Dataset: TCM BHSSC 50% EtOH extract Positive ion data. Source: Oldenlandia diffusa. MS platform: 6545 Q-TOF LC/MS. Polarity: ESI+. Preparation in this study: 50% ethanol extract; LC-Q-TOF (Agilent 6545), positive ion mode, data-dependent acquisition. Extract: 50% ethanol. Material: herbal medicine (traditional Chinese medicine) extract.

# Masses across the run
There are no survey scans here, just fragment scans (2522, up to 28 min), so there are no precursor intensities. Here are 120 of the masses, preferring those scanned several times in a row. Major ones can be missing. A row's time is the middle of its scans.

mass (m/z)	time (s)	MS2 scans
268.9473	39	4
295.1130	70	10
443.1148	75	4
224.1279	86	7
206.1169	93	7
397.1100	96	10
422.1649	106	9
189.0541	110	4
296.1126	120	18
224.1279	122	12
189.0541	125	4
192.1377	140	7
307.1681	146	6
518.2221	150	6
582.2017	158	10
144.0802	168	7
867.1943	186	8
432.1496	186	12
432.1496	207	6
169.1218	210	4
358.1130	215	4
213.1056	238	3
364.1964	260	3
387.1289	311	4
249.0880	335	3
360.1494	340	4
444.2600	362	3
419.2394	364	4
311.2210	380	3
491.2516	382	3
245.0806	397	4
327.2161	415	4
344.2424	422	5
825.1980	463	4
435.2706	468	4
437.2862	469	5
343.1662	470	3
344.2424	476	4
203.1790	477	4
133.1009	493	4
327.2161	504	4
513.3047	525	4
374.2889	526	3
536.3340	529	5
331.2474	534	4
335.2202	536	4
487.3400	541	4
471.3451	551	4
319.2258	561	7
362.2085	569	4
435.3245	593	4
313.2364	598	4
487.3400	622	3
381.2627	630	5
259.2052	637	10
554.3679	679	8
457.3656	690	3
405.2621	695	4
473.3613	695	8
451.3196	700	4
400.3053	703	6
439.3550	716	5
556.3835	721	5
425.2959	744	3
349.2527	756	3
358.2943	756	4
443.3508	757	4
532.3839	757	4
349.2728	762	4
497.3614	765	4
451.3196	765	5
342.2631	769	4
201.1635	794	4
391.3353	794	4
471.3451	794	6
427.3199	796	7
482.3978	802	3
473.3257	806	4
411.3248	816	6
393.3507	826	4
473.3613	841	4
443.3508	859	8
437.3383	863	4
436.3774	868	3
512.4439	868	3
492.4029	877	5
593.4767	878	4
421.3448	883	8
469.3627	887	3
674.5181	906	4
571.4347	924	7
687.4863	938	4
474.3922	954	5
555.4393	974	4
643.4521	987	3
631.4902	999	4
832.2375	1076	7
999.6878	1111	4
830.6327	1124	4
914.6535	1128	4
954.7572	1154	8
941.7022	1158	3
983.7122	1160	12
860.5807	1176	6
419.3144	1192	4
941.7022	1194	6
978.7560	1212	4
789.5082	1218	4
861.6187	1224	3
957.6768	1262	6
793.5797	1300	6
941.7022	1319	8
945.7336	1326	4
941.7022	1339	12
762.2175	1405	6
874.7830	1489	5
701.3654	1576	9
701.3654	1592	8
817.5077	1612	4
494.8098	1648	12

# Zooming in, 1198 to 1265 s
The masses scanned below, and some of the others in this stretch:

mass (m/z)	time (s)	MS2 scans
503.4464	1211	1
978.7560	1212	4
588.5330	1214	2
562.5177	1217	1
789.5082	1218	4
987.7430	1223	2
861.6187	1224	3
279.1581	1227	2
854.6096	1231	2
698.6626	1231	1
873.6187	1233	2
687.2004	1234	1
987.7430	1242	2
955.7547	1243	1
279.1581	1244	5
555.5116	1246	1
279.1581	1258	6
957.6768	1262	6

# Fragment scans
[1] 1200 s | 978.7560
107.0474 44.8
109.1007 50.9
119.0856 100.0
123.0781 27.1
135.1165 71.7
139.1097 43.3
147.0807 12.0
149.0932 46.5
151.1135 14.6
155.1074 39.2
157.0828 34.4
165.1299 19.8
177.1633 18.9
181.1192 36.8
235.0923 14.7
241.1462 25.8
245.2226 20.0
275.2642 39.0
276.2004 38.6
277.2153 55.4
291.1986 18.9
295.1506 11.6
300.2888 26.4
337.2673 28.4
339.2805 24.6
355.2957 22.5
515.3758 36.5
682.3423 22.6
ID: Small ions: 155.1074 C9H15O2+, 135.1165 C10H15+, 119.0856 C9H11+, 109.1007 C8H13+. No confident formula. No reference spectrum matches.

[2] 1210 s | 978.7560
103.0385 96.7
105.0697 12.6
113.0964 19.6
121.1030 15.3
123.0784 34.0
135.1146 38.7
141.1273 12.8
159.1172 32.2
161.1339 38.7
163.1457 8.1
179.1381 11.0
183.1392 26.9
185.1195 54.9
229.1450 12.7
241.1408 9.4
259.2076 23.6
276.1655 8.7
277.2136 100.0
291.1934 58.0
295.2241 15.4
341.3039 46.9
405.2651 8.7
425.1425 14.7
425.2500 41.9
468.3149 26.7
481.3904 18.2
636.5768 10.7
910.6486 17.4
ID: Small ions: 159.1172 C12H15+, 105.0697 C8H9+, 103.0385 C4H7O3+. No confident formula. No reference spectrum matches.

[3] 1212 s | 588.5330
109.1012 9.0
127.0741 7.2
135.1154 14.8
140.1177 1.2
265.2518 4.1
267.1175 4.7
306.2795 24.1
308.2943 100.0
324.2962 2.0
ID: Candidate ion formulas, none certain: C38H70NO3+ 0.76. Top candidate: [M+H]+ of C38H69NO3. Under C38H70NO3+: fragment formulas: 308.2943 C20H38NO+, 306.2795 C20H36NO+, 265.2518 C18H33O+, 135.1154 C10H15+, 127.0741 C7H11O2+, 109.1012 C8H13+. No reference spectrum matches.

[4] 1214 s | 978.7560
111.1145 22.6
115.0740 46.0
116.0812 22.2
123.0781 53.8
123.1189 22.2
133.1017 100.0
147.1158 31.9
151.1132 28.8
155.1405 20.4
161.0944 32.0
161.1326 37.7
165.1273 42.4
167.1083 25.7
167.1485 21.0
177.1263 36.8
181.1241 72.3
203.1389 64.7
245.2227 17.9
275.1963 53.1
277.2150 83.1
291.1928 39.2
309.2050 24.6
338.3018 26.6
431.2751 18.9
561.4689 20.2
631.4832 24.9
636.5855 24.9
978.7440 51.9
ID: Small ions: 161.1326 C12H17+. No confident formula. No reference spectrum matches.

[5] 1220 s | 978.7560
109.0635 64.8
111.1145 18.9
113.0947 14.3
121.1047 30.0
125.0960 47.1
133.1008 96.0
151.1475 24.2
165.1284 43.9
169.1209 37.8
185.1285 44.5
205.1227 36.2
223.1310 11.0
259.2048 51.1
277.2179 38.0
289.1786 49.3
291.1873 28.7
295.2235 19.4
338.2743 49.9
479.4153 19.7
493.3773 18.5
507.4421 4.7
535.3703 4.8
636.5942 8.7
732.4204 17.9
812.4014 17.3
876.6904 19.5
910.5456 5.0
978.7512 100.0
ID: Small ions: 151.1475 C11H19+. No confident formula. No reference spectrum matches.

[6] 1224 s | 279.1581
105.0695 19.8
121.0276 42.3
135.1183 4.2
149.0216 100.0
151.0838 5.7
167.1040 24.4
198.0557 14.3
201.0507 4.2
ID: Likely formula C16H22O4 ([M+H]+, ion C16H23O4+). Likely class: Benzene and substituted derivatives.
Peak formulas, by exact mass: 149.0216 C8H5O3+ (loss of C8H18O); 121.0276 C7H5O2+ (loss of C9H18O2); 105.0695 C8H9+ (loss of C8H14O4)
Structure candidates for C16H22O4 [M+H]+, most likely first: Dibutyl phthalate, CCCCOC(=O)c1ccccc1C(=O)OCCCC, p=0.47; Diisobutyl phthalate, CC(C)COC(=O)c1ccccc1C(=O)OCC(C)C, p=0.05; none of these, p=0.48

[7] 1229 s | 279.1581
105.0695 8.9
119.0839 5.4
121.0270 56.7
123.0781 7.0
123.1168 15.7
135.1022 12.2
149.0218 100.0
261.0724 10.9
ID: Likely Dibutyl phthalate, CCCCOC(=O)c1ccccc1C(=O)OCCCC or a close isomer (C16H22O4, [M+H]+). Likely class: Benzene and substituted derivatives.
Peak formulas, by exact mass: 149.0218 C8H5O3+ (loss of C8H18O); 135.1022 C6H15O3+ (loss of C10H8O); 123.1168 C9H15+ (loss of C7H8O4); 121.0270 C7H5O2+ (loss of C9H18O2); 119.0839 C9H11+ (loss of C7H12O4); 105.0695 C8H9+ (loss of C8H14O4)

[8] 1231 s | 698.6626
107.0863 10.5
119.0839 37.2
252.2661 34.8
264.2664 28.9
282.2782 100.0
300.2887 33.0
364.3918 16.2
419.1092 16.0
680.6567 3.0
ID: A weak lead: Cer 43:0;O4, C43H87NO5, [M+H]+.
Peak formulas, by exact mass: 364.3918 C25H50N+; 300.2887 C18H38NO2+; 282.2782 C18H36NO+; 264.2664 C18H34N+; 252.2661 C17H34N+; 119.0839 C9H11+; 107.0863 C8H11+

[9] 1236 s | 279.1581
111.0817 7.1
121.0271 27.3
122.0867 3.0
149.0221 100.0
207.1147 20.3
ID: Likely formula C16H22O4 ([M+H]+, ion C16H23O4+). Likely class: Benzene and substituted derivatives.
Peak formulas, by exact mass: 207.1147 C16H15+; 149.0221 C8H5O3+ (loss of C8H18O); 121.0271 C7H5O2+ (loss of C9H18O2)
Structure candidates for C16H22O4 [M+H]+, most likely first: Dibutyl phthalate, CCCCOC(=O)c1ccccc1C(=O)OCCCC, p=0.32; Diisobutyl phthalate, CC(C)COC(=O)c1ccccc1C(=O)OCC(C)C, p=0.07; none of these, p=0.61

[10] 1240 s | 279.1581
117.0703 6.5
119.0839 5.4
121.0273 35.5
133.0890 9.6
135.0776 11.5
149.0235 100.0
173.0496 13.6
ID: Tentatively Dibutyl phthalate, CCCCOC(=O)c1ccccc1C(=O)OCCCC or a related isomer (C16H22O4, [M+H]+). Likely class: Benzene and substituted derivatives.
Peak formulas, by exact mass: 149.0235 C8H5O3+ (loss of C8H18O); 121.0273 C7H5O2+ (loss of C9H18O2); 119.0839 C9H11+ (loss of C7H12O4); 117.0703 C9H9+ (loss of C7H14O4)

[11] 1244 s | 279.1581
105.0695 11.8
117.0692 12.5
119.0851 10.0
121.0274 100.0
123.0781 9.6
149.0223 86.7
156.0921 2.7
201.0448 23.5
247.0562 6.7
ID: Likely Dibutyl phthalate, CCCCOC(=O)c1ccccc1C(=O)OCCCC or a close isomer (C16H22O4, [M+H]+). Likely class: Benzene and substituted derivatives.
Peak formulas, by exact mass: 149.0223 C8H5O3+ (loss of C8H18O); 121.0274 C7H5O2+ (loss of C9H18O2); 119.0851 C9H11+ (loss of C7H12O4); 117.0692 C9H9+ (loss of C7H14O4); 105.0695 C8H9+ (loss of C8H14O4)

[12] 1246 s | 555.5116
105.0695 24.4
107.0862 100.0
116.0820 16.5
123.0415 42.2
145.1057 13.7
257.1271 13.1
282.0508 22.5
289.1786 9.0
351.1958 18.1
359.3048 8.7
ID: Small ions: 107.0862 C8H11+, 105.0695 C8H9+. No confident formula. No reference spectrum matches.

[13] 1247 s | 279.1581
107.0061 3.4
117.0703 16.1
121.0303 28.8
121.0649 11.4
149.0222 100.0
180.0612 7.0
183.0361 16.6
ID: Tentatively Dibutyl phthalate, CCCCOC(=O)c1ccccc1C(=O)OCCCC or a related isomer (C16H22O4, [M+H]+). Likely class: Benzene and substituted derivatives.
Peak formulas, by exact mass: 149.0222 C8H5O3+ (loss of C8H18O); 121.0649 C8H9O+ (loss of C8H14O3); 117.0703 C9H9+ (loss of C7H14O4)

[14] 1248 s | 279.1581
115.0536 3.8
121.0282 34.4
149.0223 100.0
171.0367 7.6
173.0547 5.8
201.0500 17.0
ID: Likely formula C16H22O4 ([M+H]+, ion C16H23O4+). Likely class: Benzene and substituted derivatives.
Peak formulas, by exact mass: 149.0223 C8H5O3+ (loss of C8H18O); 121.0282 C7H5O2+ (loss of C9H18O2)
Structure candidates for C16H22O4 [M+H]+, most likely first: Dibutyl phthalate, CCCCOC(=O)c1ccccc1C(=O)OCCCC, p=0.48; Diisobutyl phthalate, CC(C)COC(=O)c1ccccc1C(=O)OCC(C)C, p=0.08; Butyl isobutyl phthalate, CCCCOC(=O)c1ccccc1C(=O)OCC(C)C, p=0.04; none of these, p=0.40

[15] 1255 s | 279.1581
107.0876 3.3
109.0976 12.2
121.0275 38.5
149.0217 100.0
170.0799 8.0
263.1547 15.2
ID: Likely formula C16H22O4 ([M+H]+, ion C16H23O4+). Likely class: Benzene and substituted derivatives.
Peak formulas, by exact mass: 149.0217 C8H5O3+ (loss of C8H18O); 121.0275 C7H5O2+ (loss of C9H18O2)
Structure candidates for C16H22O4 [M+H]+, most likely first: Dibutyl phthalate, CCCCOC(=O)c1ccccc1C(=O)OCCCC, p=0.47; Diisobutyl phthalate, CC(C)COC(=O)c1ccccc1C(=O)OCC(C)C, p=0.07; none of these, p=0.46

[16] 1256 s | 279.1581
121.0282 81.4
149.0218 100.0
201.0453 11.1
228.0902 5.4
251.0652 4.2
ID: Likely formula C16H22O4 ([M+H]+, ion C16H23O4+). Likely class: Benzene and substituted derivatives.
Peak formulas, by exact mass: 149.0218 C8H5O3+ (loss of C8H18O); 121.0282 C7H5O2+ (loss of C9H18O2)

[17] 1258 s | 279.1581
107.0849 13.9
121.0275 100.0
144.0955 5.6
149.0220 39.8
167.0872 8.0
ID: Likely formula C16H22O4 ([M+H]+, ion C16H23O4+). Likely class: Benzene and substituted derivatives.
Peak formulas, by exact mass: 149.0220 C8H5O3+ (loss of C8H18O); 121.0275 C7H5O2+ (loss of C9H18O2); 107.0849 C8H11+ (loss of C8H12O4)
Structure candidates for C16H22O4 [M+H]+, most likely first: Dibutyl phthalate, CCCCOC(=O)c1ccccc1C(=O)OCCCC, p=0.26; Diisobutyl phthalate, CC(C)COC(=O)c1ccccc1C(=O)OCC(C)C, p=0.12; 2-Methyl butyl propyl phthalate, CCCOC(=O)c1ccccc1C(=O)OCC(C)CC, p=0.04; Octyl hydrogen phthalate, CCCCCCCCOC(=O)c1ccccc1C(=O)O, p=0.04; none of these, p=0.54

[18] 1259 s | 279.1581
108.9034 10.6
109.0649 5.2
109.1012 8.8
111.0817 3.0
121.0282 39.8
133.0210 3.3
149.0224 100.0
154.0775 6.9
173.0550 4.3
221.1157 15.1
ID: Likely Dibutyl phthalate, CCCCOC(=O)c1ccccc1C(=O)OCCCC or a close isomer (C16H22O4, [M+H]+). Likely class: Benzene and substituted derivatives.
Peak formulas, by exact mass: 221.1157 C13H17O3+ (loss of C3H6O); 149.0224 C8H5O3+ (loss of C8H18O); 121.0282 C7H5O2+ (loss of C9H18O2); 109.1012 C8H13+ (loss of C8H10O4); 109.0649 C7H9O+ (loss of C9H14O3)

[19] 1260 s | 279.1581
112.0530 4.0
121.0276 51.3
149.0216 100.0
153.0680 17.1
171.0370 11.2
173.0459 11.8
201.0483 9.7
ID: Tentatively Dibutyl phthalate, CCCCOC(=O)c1ccccc1C(=O)OCCCC or a related isomer (C16H22O4, [M+H]+). Likely class: Benzene and substituted derivatives.
Peak formulas, by exact mass: 153.0680 C12H9+; 149.0216 C8H5O3+ (loss of C8H18O); 121.0276 C7H5O2+ (loss of C9H18O2)

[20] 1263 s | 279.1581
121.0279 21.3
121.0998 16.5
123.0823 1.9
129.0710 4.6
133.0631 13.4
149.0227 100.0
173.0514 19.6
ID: Likely formula C16H22O4 ([M+H]+, ion C16H23O4+). Likely class: Benzene and substituted derivatives.
Peak formulas, by exact mass: 149.0227 C8H5O3+ (loss of C8H18O); 133.0631 C9H9O+ (loss of C7H14O3); 121.0279 C7H5O2+ (loss of C9H18O2)
Structure candidates for C16H22O4 [M+H]+, most likely first: Dibutyl phthalate, CCCCOC(=O)c1ccccc1C(=O)OCCCC, p=0.47; Diisobutyl phthalate, CC(C)COC(=O)c1ccccc1C(=O)OCC(C)C, p=0.05; none of these, p=0.48

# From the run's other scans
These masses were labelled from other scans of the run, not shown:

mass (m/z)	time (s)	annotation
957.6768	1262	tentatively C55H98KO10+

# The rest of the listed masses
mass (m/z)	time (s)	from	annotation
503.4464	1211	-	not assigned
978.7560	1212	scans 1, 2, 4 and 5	not assigned
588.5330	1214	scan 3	not assigned
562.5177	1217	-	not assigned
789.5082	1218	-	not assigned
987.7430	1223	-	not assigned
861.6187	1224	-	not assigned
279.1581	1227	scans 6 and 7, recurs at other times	likely Dibutyl phthalate or an isomer, C16H22O4 [M+H]+, usually a lab contaminant (perhaps background, or a peak's tail)
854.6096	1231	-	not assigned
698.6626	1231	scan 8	tentatively Cer 43:0;O4, C43H87NO5 [M+H]+
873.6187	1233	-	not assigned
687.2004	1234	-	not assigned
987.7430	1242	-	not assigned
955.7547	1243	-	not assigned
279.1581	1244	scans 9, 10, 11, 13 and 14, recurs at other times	likely Dibutyl phthalate or an isomer, C16H22O4 [M+H]+, usually a lab contaminant (perhaps background, or a peak's tail)
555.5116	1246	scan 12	not assigned
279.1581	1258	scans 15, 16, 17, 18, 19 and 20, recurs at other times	likely Dibutyl phthalate or an isomer, C16H22O4 [M+H]+, usually a lab contaminant (perhaps background, or a peak's tail)